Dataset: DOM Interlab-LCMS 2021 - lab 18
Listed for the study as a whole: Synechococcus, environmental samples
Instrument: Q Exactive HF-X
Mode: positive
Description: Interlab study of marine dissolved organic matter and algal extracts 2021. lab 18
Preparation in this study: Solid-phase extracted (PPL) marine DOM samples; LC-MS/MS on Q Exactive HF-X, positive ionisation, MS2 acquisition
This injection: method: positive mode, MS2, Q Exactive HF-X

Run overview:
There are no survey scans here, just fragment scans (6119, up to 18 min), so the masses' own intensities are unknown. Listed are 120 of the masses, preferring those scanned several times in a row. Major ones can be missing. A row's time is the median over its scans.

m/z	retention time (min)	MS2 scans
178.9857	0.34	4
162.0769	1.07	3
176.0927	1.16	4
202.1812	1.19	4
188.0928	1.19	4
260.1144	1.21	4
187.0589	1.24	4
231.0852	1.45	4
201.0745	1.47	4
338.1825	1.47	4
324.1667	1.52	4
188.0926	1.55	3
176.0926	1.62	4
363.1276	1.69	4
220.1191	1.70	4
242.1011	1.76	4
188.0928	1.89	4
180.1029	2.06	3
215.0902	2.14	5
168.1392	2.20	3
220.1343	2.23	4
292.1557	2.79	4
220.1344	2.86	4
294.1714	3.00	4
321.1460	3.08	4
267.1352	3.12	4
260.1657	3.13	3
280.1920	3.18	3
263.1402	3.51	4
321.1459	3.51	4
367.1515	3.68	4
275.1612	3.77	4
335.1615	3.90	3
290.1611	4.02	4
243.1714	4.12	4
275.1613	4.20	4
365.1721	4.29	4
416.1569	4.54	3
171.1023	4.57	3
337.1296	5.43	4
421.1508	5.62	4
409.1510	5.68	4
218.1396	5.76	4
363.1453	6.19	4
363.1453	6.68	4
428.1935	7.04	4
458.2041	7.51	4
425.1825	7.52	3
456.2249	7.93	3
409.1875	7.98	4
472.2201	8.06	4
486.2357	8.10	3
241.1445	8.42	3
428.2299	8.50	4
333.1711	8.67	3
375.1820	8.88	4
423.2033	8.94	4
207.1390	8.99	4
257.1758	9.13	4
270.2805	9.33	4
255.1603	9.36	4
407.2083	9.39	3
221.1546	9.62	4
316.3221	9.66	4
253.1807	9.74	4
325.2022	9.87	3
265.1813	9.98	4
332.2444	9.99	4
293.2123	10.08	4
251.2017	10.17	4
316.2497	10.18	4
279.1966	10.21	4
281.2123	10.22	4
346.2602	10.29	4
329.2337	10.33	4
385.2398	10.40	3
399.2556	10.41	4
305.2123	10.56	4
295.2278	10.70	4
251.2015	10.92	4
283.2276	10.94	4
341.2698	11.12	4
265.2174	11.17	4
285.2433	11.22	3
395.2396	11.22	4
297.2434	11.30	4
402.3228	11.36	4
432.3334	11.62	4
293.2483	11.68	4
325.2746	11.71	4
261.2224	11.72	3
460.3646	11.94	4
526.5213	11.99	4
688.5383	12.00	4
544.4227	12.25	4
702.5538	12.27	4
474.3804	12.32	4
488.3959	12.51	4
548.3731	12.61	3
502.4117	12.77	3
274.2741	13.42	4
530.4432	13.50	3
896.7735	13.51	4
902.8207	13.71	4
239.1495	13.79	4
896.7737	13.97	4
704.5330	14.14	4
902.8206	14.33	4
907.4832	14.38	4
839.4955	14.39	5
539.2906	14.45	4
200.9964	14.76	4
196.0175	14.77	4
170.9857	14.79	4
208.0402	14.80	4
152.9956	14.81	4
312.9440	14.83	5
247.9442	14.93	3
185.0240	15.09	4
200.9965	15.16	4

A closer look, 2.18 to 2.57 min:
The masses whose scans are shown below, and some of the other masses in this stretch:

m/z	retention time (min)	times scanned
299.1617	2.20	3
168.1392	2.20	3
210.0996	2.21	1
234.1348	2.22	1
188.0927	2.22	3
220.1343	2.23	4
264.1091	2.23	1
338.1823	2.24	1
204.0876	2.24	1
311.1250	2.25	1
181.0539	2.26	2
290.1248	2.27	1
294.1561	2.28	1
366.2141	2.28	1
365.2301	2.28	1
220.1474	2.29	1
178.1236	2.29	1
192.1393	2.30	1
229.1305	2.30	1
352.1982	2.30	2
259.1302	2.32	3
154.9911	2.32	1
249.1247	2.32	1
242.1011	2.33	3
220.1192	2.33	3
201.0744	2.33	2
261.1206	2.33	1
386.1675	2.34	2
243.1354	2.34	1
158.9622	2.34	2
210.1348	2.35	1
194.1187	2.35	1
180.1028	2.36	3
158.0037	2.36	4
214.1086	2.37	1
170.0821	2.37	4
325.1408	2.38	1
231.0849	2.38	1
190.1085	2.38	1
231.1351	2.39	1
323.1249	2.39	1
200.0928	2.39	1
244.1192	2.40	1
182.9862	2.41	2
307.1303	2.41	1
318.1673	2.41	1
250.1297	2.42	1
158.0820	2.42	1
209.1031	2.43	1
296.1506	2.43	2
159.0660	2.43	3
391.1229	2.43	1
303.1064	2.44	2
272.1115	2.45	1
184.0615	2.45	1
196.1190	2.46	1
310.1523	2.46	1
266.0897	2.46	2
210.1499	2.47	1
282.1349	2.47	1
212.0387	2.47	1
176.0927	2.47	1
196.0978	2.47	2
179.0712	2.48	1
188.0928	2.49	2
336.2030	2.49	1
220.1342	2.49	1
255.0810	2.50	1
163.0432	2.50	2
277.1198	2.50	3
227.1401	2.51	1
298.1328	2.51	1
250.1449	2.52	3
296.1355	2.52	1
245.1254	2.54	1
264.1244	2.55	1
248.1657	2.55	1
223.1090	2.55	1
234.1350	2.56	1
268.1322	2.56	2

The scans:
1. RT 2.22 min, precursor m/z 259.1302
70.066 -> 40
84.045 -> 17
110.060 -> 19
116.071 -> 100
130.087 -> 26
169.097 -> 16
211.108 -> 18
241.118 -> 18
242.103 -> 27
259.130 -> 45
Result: Likely formula C11H18N2O5 ([M+H]+, ion C11H19N2O5+). Likely class: Carboxylic acids and derivatives.
Fragment ions: 259.130 = C11H19N2O5+ (precursor); 242.103 = C11H16NO5+ loss of NH3; 241.118 = C11H17N2O4+ loss of H2O; 211.108 = C10H15N2O3+ loss of CH4O2; 169.097 = C8H13N2O2+ loss of C3H6O3; 130.087 = C6H12NO2+ loss of C5H7NO3; 116.071 = C5H10NO2+ loss of C6H9NO3; 110.060 = C6H8NO+ loss of C5H11NO4; 84.045 = C4H6NO+ loss of C7H13NO4; 70.066 = C4H8N+ loss of C7H11NO5

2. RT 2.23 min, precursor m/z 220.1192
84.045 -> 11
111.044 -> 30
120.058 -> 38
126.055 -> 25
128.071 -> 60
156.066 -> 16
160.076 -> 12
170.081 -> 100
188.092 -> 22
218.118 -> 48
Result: Likely formula C9H17NO5 ([M+H]+, ion C9H18NO5+). Likely class: Organooxygen compounds.
Fragment ions: 188.092 = C8H14NO4+ loss of CH4O; 170.081 = C8H12NO3+; 156.066 = C7H10NO3+; 128.071 = C6H10NO2+ loss of C3H8O3; 126.055 = C6H8NO2+; 120.058 = C8H8O+•; 111.044 = C6H7O2+; 84.045 = C4H6NO+ loss of C5H12O4

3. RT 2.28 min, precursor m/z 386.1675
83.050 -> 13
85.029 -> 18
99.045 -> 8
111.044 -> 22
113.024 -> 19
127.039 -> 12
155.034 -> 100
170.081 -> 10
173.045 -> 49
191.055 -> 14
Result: Likely formula C14H24O11 ([M+NH4]+, ion C14H28NO11+). Likely class: Organooxygen compounds.
Fragment ions: 191.055 = C7H11O6+ loss of C7H17NO5; 173.045 = C7H9O5+; 170.081 = C8H12NO3+; 155.034 = C7H7O4+; 127.039 = C6H7O3+; 113.024 = C5H5O3+; 111.044 = C6H7O2+; 99.045 = C5H7O2+; 85.029 = C4H5O2+; 83.050 = C5H7O+

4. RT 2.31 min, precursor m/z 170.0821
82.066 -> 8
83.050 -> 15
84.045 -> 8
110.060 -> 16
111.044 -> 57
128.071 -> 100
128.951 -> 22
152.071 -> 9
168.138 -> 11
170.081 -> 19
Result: Ion formula C8H12NO3+; adduct and structure open.
Fragment ions: 170.081 = C8H12NO3+ (precursor); 152.071 = C8H10NO2+ loss of H2O; 128.071 = C6H10NO2+ loss of C2H2O; 111.044 = C6H7O2+ loss of C2H5NO; 110.060 = C6H8NO+ loss of C2H4O2; 84.045 = C4H6NO+ loss of C4H6O2; 83.050 = C5H7O+ loss of C3H5NO2; 82.066 = C5H8N+ loss of C3H4O3

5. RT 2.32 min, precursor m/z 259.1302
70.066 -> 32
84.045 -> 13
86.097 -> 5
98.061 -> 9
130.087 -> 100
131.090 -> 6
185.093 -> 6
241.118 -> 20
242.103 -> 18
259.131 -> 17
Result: Ion formula C11H19N2O5+; adduct and structure open. Likely class: Carboxylic acids and derivatives.
Fragment ions: 259.131 = C11H19N2O5+ (precursor); 242.103 = C11H16NO5+ loss of NH3; 241.118 = C11H17N2O4+ loss of H2O; 185.093 = C8H13N2O3+ loss of C3H6O2; 130.087 = C6H12NO2+ loss of C5H7NO3; 98.061 = C5H8NO+ loss of C6H11NO4; 86.097 = C5H12N+ loss of C6H7NO5; 84.045 = C4H6NO+ loss of C7H13NO4; 70.066 = C4H8N+ loss of C7H11NO5

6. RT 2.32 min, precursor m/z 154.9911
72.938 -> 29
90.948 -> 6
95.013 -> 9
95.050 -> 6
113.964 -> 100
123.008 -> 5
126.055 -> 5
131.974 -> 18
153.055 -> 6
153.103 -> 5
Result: Reads as iron adduct ion (FeC4H7N2O+).

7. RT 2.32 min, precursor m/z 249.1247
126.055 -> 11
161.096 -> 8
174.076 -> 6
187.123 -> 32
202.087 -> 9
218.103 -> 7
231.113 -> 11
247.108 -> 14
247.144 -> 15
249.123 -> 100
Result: Ion formula probably C13H17N2O3+.
Fragment ions: 249.123 = C13H17N2O3+ (precursor); 231.113 = C13H15N2O2+ loss of H2O; 202.087 = C12H12NO2+ loss of CH5NO; 187.123 = C12H15N2+ loss of CH2O3; 161.096 = C11H13O+ loss of C2H4N2O2; 126.055 = C6H8NO2+ loss of C7H9NO

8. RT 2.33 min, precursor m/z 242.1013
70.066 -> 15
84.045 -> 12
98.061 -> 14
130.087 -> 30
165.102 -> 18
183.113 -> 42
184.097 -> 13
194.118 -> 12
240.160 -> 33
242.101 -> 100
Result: Comes out with scan 2, and the two masses fit one molecule, C9H17NO5, as [M+H]+ there and [M+Na]+ here. So this ion is probably C9H17NNaO5+.

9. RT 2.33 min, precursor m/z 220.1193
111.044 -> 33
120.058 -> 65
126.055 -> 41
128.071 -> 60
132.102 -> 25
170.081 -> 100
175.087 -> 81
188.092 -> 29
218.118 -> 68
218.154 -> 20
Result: Likely formula C9H17NO5 ([M+H]+, ion C9H18NO5+). Likely class: Organooxygen compounds.
Fragment ions: 188.092 = C8H14NO4+ loss of CH4O; 170.081 = C8H12NO3+; 132.102 = C6H14NO2+ loss of C3H4O3; 128.071 = C6H10NO2+ loss of C3H8O3; 126.055 = C6H8NO2+; 120.058 = C8H8O+•; 111.044 = C6H7O2+

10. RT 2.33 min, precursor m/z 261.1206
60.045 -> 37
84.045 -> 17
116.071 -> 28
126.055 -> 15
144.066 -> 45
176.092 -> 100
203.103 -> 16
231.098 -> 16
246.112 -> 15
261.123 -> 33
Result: Fragments with one fitting formula: 144.066 C6H10NO3+, 116.071 C5H10NO2+, 84.045 C4H6NO+, 60.045 C2H6NO+. Formula candidates: C9H17N4O5+, score 0.18. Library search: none.

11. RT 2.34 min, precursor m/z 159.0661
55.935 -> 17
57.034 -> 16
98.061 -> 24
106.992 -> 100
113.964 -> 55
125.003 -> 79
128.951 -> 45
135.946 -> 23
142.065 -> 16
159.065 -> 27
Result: Ion formula probably C7H11O4+. The call may need more than this one scan. Some main peaks are unassigned, so the spectrum may be mixed.

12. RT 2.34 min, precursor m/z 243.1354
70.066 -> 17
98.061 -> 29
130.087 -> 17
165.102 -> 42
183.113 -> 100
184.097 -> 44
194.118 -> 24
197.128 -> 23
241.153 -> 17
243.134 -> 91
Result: Ion formula C11H19N2O4+; adduct and structure open.
Fragment ions: 243.134 = C11H19N2O4+ (precursor); 197.128 = C10H17N2O2+ loss of CH2O2; 184.097 = C9H14NO3+ loss of C2H5NO; 183.113 = C9H15N2O2+ loss of C2H4O2; 165.102 = C9H13N2O+ loss of C2H6O3; 130.087 = C6H12NO2+ loss of C5H7NO2; 98.061 = C5H8NO+ loss of C6H11NO3; 70.066 = C4H8N+ loss of C7H11NO4

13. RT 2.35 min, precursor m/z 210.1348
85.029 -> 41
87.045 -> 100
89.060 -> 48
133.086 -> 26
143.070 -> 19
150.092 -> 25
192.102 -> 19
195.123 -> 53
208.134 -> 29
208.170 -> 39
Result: Likely formula C8H16O5 ([M+NH4]+, ion C8H20NO5+).
Fragment ions: 143.070 = C7H11O3+; 133.086 = C6H13O3+ loss of C2H7NO2; 89.060 = C4H9O2+ loss of C4H11NO3; 87.045 = C4H7O2+; 85.029 = C4H5O2+

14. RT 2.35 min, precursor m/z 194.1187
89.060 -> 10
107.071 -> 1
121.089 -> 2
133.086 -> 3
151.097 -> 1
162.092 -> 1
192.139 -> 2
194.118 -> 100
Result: Ion formula probably C11H16NO2+.
Fragment ions: 194.118 = C11H16NO2+ (precursor); 162.092 = C10H12NO+ loss of CH4O; 121.089 = C8H11N+•

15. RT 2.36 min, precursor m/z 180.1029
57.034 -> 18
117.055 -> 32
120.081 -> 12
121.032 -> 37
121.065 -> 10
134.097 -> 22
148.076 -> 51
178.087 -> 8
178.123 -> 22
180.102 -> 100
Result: Ion formula C10H14NO2+; adduct and structure open.
Fragment ions: 180.102 = C10H14NO2+ (precursor); 148.076 = C9H10NO+ loss of CH4O; 134.097 = C9H12N+ loss of CH2O2; 121.065 = C8H9O+ loss of C2H5NO; 120.081 = C8H10N+ loss of C2H4O2; 57.034 = C3H5O+ loss of C7H9NO

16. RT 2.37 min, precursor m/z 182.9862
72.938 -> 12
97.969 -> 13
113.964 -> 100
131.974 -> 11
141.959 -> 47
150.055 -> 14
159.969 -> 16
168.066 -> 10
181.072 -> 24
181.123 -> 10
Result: Reads as inorganic or metal-containing ion. A better scan would help confirm this.

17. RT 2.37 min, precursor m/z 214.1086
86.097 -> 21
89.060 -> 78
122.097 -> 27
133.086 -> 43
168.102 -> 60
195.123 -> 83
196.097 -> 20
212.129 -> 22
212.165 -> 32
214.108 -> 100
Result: Likely formula C10H15NO4 ([M+H]+, ion C10H16NO4+). Likely class: Carboxylic acids and derivatives.
Fragment ions: 214.108 = C10H16NO4+ (precursor); 196.097 = C10H14NO3+ loss of H2O; 168.102 = C9H14NO2+ loss of CH2O2; 133.086 = C6H13O3+ loss of C4H3NO; 122.097 = C8H12N+ loss of C2H4O4; 89.060 = C4H9O2+ loss of C6H7NO2; 86.097 = C5H12N+ loss of C5H4O4

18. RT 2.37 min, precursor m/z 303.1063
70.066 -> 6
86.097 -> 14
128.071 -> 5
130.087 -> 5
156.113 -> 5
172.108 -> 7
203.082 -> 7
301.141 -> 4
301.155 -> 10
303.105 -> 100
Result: Fragments with one fitting formula: 156.113 C7H14N3O+, 86.097 C5H12N+, 70.066 C4H8N+. Formula: undetermined. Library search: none.

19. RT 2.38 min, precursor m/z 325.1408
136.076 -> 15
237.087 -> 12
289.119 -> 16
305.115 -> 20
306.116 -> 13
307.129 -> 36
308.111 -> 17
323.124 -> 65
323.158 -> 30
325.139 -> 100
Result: Ion formula C15H21N2O6+; adduct and structure open.
Fragment ions: 325.139 = C15H21N2O6+ (precursor); 307.129 = C15H19N2O5+ loss of H2O; 289.119 = C15H17N2O4+ loss of 2 H2O; 237.087 = C11H13N2O4+ loss of C4H8O2; 136.076 = C8H10NO+ loss of C7H11NO5

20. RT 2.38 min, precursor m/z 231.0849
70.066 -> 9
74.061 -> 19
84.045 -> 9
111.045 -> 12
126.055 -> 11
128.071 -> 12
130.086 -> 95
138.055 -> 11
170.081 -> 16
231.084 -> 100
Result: Ion formula probably C8H16NaO6+. This ion alone may not settle the call.

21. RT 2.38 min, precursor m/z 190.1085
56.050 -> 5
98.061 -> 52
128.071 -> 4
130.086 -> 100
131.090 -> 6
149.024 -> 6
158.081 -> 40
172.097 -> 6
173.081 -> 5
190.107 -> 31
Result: Ion formula C8H16NO4+; adduct and structure open. Likely class: Carboxylic acids and derivatives.
Fragment ions: 190.107 = C8H16NO4+ (precursor); 173.081 = C8H13O4+ loss of NH3; 172.097 = C8H14NO3+ loss of H2O; 158.081 = C7H12NO3+ loss of CH4O; 130.086 = C6H12NO2+ loss of C2H4O2; 128.071 = C6H10NO2+ loss of C2H6O2; 98.061 = C5H8NO+ loss of C3H8O3; 56.050 = C3H6N+ loss of C5H10O4

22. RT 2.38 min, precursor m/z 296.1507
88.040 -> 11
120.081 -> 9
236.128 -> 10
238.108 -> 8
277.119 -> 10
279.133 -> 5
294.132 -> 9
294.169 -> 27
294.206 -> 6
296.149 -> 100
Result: Neutral losses: C2H4O2 to 236.128. Fragments with one fitting formula: 120.081 C8H10N+, 88.040 C3H6NO2+. Formula: undetermined. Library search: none.

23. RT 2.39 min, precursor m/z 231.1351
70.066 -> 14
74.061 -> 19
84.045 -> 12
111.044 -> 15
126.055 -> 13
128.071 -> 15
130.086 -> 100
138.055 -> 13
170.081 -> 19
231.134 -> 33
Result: Elutes with scan 17, and the two masses fit one molecule, C10H15NO4, as [M+H]+ there and [M+NH4]+ here. The ion is then C10H19N2O4+.
Structure candidates for C10H18N2O4 [M+H]+, most likely first: COC(=O)C1CCCN1C(=O)C(N)C(C)O (in silico): 0.09; CC(O)C(N)C(=O)N1CCCCC1C(=O)O: 0.04; none of these: 0.87
Fragment ions: 231.134 = C10H19N2O4+ (precursor); 170.081 = C8H12NO3+ loss of C2H7NO; 138.055 = C7H8NO2+; 130.086 = C6H12NO2+ loss of C4H7NO2; 128.071 = C6H10NO2+ loss of C4H9NO2; 126.055 = C6H8NO2+ loss of C4H11NO2; 111.044 = C6H7O2+ loss of C4H12N2O2; 84.045 = C4H6NO+ loss of C6H13NO3; 74.061 = C3H8NO+ loss of C7H11NO3; 70.066 = C4H8N+ loss of C6H11NO4

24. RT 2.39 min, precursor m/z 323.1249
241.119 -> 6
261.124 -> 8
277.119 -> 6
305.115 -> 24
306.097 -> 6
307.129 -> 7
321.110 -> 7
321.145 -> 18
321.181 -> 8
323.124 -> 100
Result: Ion formula probably C15H19N2O6+.
Fragment ions: 323.124 = C15H19N2O6+ (precursor); 306.097 = C15H16NO6+ loss of NH3; 305.115 = C15H17N2O5+ loss of H2O; 277.119 = C14H17N2O4+ loss of CH2O2; 261.124 = C14H17N2O3+ loss of CH2O3; 241.119 = C11H17N2O4+ loss of C4H2O2

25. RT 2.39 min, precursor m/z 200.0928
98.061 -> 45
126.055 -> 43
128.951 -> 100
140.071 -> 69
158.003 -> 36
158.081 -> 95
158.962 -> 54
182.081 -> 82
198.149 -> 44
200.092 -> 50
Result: Ion formula C9H14NO4+; adduct and structure open.
Fragment ions: 200.092 = C9H14NO4+ (precursor); 182.081 = C9H12NO3+ loss of H2O; 158.081 = C7H12NO3+ loss of C2H2O; 140.071 = C7H10NO2+ loss of C2H4O2; 126.055 = C6H8NO2+ loss of C3H6O2; 98.061 = C5H8NO+ loss of C4H6O3

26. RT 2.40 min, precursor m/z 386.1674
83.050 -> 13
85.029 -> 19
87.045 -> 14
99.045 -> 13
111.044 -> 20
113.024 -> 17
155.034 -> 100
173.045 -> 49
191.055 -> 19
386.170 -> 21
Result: Likely formula C14H24O11 ([M+NH4]+, ion C14H28NO11+). Likely class: Organooxygen compounds.
Fragment ions: 386.170 = C14H28NO11+ (precursor); 191.055 = C7H11O6+ loss of C7H17NO5; 173.045 = C7H9O5+; 155.034 = C7H7O4+; 113.024 = C5H5O3+; 111.044 = C6H7O2+; 99.045 = C5H7O2+; 87.045 = C4H7O2+; 85.029 = C4H5O2+; 83.050 = C5H7O+

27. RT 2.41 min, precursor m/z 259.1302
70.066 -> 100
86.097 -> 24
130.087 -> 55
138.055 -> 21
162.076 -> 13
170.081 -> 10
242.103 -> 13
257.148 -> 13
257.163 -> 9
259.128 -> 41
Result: Likely formula C11H18N2O5 ([M+H]+, ion C11H19N2O5+). Likely class: Carboxylic acids and derivatives.
Fragment ions: 259.128 = C11H19N2O5+ (precursor); 242.103 = C11H16NO5+ loss of NH3; 170.081 = C8H12NO3+ loss of C3H7NO2; 162.076 = C6H12NO4+ loss of C5H7NO; 138.055 = C7H8NO2+ loss of C4H11NO3; 130.087 = C6H12NO2+ loss of C5H7NO3; 86.097 = C5H12N+ loss of C6H7NO5; 70.066 = C4H8N+ loss of C7H11NO5

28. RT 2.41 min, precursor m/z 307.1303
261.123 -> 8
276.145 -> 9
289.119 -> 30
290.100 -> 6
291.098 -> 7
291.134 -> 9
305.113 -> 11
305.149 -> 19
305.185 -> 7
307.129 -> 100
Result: Ion formula C15H19N2O5+; adduct and structure open.
Fragment ions: 307.129 = C15H19N2O5+ (precursor); 291.098 = C14H15N2O5+ loss of CH4; 289.119 = C15H17N2O4+ loss of H2O; 261.123 = C14H17N2O3+ loss of CH2O2

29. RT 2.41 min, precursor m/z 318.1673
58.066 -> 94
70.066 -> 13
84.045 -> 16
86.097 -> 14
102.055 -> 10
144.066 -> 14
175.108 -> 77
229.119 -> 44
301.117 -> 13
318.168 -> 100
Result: Likely formula C13H23N3O6 ([M+H]+, ion C13H24N3O6+).
Fragment ions: 318.168 = C13H24N3O6+ (precursor); 229.119 = C10H17N2O4+ loss of C3H7NO2; 175.108 = C7H15N2O3+ loss of C6H9NO3; 144.066 = C6H10NO3+ loss of C7H14N2O3; 102.055 = C4H8NO2+; 86.097 = C5H12N+; 84.045 = C4H6NO+; 70.066 = C4H8N+; 58.066 = C3H8N+

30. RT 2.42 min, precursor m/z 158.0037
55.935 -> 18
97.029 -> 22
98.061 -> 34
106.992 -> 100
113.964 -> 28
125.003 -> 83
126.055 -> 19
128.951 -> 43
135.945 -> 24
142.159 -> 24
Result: Fragments with one fitting formula: 97.029 C5H5O2+. Formula: undetermined. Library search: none.

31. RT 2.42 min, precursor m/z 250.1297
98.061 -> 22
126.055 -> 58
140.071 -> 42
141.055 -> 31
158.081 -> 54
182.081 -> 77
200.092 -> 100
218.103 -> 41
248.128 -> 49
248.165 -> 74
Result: Likely formula C10H19NO6 ([M+H]+, ion C10H20NO6+). Likely class: Organooxygen compounds.
Fragment ions: 218.103 = C9H16NO5+ loss of CH4O; 200.092 = C9H14NO4+; 182.081 = C9H12NO3+; 158.081 = C7H12NO3+ loss of C3H8O3; 141.055 = C7H9O3+; 140.071 = C7H10NO2+; 126.055 = C6H8NO2+; 98.061 = C5H8NO+ loss of C5H12O5

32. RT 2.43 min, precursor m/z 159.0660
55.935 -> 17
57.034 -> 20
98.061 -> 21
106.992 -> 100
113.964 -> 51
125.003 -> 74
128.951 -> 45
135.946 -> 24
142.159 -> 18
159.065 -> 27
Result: Ion formula probably C7H11O4+. This ion alone may not settle the call. Some main peaks are unassigned, so the spectrum may be mixed.

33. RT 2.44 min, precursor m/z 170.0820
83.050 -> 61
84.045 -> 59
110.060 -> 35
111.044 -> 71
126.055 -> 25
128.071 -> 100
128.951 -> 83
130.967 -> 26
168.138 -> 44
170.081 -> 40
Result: Ion formula C8H12NO3+; adduct and structure open. May be an in-source fragment.
Fragment ions: 170.081 = C8H12NO3+ (precursor); 128.071 = C6H10NO2+ loss of C2H2O; 126.055 = C6H8NO2+ loss of C2H4O; 111.044 = C6H7O2+ loss of C2H5NO; 110.060 = C6H8NO+ loss of C2H4O2; 84.045 = C4H6NO+ loss of C4H6O2; 83.050 = C5H7O+ loss of C3H5NO2

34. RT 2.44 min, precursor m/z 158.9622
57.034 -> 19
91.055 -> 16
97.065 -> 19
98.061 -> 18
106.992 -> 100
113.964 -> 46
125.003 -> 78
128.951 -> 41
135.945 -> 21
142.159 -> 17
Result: Neutral losses: CH2O to 128.951. Formula: undetermined. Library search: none.

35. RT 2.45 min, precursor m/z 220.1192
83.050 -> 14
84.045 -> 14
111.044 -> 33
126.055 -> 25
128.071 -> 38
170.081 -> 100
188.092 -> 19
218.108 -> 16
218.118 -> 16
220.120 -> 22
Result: Likely formula C9H17NO5 ([M+H]+, ion C9H18NO5+). Likely class: Organooxygen compounds.
Fragment ions: 220.120 = C9H18NO5+ (precursor); 188.092 = C8H14NO4+ loss of CH4O; 170.081 = C8H12NO3+; 128.071 = C6H10NO2+ loss of C3H8O3; 126.055 = C6H8NO2+; 111.044 = C6H7O2+; 84.045 = C4H6NO+ loss of C5H12O4; 83.050 = C5H7O+ loss of C4H11NO4

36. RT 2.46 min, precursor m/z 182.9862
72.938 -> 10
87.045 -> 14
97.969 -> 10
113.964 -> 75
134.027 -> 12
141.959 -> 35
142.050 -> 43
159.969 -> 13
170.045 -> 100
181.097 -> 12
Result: Reads as inorganic or metal-containing ion. A better scan would help confirm this.

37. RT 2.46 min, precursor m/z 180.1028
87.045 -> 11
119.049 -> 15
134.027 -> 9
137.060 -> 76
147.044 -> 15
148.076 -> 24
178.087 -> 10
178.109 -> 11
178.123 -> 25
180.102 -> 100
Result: Likely formula C10H13NO2 ([M+H]+, ion C10H14NO2+).
Fragment ions: 180.102 = C10H14NO2+ (precursor); 148.076 = C9H10NO+ loss of CH4O; 137.060 = C8H9O2+ loss of C2H5N; 119.049 = C8H7O+ loss of C2H7NO; 87.045 = C4H7O2+ loss of C6H7N

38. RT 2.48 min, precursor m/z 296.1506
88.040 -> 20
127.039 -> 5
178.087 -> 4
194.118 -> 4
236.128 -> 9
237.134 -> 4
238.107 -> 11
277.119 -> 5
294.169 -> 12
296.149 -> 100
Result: Ion formula probably C15H22NO5+. The call may need more than this one scan.
Fragment ions: 296.149 = C15H22NO5+ (precursor); 238.107 = C12H16NO4+ loss of C3H6O; 236.128 = C13H18NO3+ loss of C2H4O2; 194.118 = C11H16NO2+ loss of C4H6O3; 178.087 = C10H12NO2+ loss of C5H10O3; 127.039 = C6H7O3+ loss of C9H15NO2; 88.040 = C3H6NO2+

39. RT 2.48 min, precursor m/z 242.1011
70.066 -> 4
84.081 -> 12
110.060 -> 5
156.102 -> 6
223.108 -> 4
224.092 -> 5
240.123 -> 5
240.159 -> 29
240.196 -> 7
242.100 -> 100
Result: This mass peaks at the same time as that of scan 2, and together they fit one molecule, C9H17NO5, as [M+H]+ there and [M+Na]+ here. So this ion is probably C9H17NNaO5+.

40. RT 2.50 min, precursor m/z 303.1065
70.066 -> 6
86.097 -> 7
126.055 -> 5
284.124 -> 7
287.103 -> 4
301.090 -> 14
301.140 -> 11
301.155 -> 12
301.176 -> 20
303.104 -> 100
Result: Fragments with one fitting formula: 86.097 C5H12N+, 70.066 C4H8N+. Formula: undetermined. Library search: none.

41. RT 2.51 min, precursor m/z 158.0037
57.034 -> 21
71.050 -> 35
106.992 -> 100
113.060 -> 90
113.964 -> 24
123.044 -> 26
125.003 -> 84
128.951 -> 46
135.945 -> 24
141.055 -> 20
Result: Reads as inorganic or metal-containing ion. A better scan would help confirm this.

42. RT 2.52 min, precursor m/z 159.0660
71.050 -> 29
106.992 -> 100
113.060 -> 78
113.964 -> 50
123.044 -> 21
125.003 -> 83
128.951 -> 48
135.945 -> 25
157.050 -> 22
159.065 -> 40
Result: Ion formula probably C7H11O4+. The call may need more than this one scan. Some main peaks are unassigned, so the spectrum may be mixed.

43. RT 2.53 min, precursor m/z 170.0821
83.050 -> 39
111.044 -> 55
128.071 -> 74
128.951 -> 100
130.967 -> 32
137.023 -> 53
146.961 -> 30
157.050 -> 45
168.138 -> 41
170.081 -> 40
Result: Ion formula C8H12NO3+; adduct and structure open.
Fragment ions: 170.081 = C8H12NO3+ (precursor); 128.071 = C6H10NO2+ loss of C2H2O; 111.044 = C6H7O2+ loss of C2H5NO; 83.050 = C5H7O+ loss of C3H5NO2

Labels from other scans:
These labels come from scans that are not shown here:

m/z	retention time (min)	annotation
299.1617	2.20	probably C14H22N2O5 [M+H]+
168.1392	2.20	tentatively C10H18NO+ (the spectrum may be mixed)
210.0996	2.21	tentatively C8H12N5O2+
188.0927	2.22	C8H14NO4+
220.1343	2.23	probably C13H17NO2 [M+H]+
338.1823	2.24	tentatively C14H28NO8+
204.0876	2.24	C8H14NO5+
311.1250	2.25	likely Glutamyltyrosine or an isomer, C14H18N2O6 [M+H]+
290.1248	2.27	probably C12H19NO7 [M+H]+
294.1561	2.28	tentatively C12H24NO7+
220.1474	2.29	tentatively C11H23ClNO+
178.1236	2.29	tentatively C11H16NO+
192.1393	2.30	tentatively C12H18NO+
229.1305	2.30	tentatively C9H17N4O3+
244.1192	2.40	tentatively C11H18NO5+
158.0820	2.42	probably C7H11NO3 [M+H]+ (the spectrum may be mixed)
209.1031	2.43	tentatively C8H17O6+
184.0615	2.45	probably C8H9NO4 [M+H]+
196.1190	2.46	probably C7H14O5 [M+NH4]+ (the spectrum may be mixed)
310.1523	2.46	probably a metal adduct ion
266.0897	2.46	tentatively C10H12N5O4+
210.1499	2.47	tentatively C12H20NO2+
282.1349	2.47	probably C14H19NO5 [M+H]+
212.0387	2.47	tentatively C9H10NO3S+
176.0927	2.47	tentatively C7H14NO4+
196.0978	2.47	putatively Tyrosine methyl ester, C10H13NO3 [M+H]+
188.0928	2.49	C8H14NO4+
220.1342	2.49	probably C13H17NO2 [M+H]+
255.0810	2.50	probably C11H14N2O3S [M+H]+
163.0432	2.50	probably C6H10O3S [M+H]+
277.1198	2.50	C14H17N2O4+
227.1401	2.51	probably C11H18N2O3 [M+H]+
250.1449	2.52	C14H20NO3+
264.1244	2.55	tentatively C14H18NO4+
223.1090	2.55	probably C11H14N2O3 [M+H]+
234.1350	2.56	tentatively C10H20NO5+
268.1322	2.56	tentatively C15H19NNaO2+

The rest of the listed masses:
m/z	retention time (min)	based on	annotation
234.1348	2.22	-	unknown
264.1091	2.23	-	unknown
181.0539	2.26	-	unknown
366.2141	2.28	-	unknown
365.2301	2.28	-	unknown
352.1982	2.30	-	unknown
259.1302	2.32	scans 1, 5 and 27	probably C11H18N2O5 [M+H]+
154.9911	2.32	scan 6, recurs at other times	probably an iron adduct ion (perhaps background, or a peak's tail)
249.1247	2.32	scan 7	tentatively C13H17N2O3+
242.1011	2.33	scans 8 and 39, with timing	probably [M+Na]+ of the molecule that gives 220.1192 (C9H17NO5)
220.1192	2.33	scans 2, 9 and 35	probably C9H17NO5 [M+H]+
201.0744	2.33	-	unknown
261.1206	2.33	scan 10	unknown
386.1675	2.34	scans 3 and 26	probably C14H24O11 [M+NH4]+
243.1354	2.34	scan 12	C11H19N2O4+
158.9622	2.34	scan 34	unknown
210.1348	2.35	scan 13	probably C8H16O5 [M+NH4]+
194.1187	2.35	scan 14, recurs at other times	tentatively C11H16NO2+ (perhaps background, or a peak's tail)
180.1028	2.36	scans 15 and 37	probably C10H13NO2 [M+H]+
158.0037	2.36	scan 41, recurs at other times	probably an inorganic or metal-containing ion (perhaps background, or a peak's tail)
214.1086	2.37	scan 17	probably C10H15NO4 [M+H]+
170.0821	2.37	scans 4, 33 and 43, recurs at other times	C8H12NO3+ (perhaps background, or a peak's tail)
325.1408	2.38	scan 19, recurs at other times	C15H21N2O6+ (perhaps background, or a peak's tail)
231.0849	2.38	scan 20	tentatively C8H16NaO6+
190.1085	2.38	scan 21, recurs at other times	C8H16NO4+ (perhaps background, or a peak's tail)
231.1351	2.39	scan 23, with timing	probably [M+NH4]+ of the molecule that gives 214.1086 (C10H15NO4)
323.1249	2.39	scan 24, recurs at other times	tentatively C15H19N2O6+ (perhaps background, or a peak's tail)
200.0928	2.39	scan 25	C9H14NO4+
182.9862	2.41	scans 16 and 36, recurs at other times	probably an inorganic or metal-containing ion (perhaps background, or a peak's tail)
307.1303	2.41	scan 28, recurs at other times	C15H19N2O5+ (perhaps background, or a peak's tail)
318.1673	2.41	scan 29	probably C13H23N3O6 [M+H]+
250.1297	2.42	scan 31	probably C10H19NO6 [M+H]+
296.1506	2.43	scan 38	tentatively C15H22NO5+
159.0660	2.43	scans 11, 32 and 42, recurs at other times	tentatively C7H11O4+ (the spectrum may be mixed) (perhaps background, or a peak's tail)
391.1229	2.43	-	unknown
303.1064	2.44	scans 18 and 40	unknown
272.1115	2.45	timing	probably [M+Na]+ of the molecule that gives 250.1297 (C10H19NO6)
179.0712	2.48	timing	probably [M+H-NH3]+ of the molecule that gives 196.0978 (putatively Tyrosine methyl ester)
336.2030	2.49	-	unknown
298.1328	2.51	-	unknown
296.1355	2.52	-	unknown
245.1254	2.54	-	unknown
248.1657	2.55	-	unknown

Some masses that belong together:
- At 2.33 min, 2 masses probably come from one molecule, C9H17NO5: 220.1192 [M+H]+ and 242.1011 [M+Na]+.
- At 2.37 min, 2 masses probably come from one molecule, C10H15NO4: 214.1086 [M+H]+ and 231.1351 [M+NH4]+.
- At 2.42 min, 2 masses probably come from one molecule, C10H19NO6: 250.1297 [M+H]+ and 272.1115 [M+Na]+.
- At 2.47 min, 2 masses probably come from one molecule, putatively Tyrosine methyl ester (C10H13NO3): 196.0978 [M+H]+ and 179.0712 [M+H-NH3]+.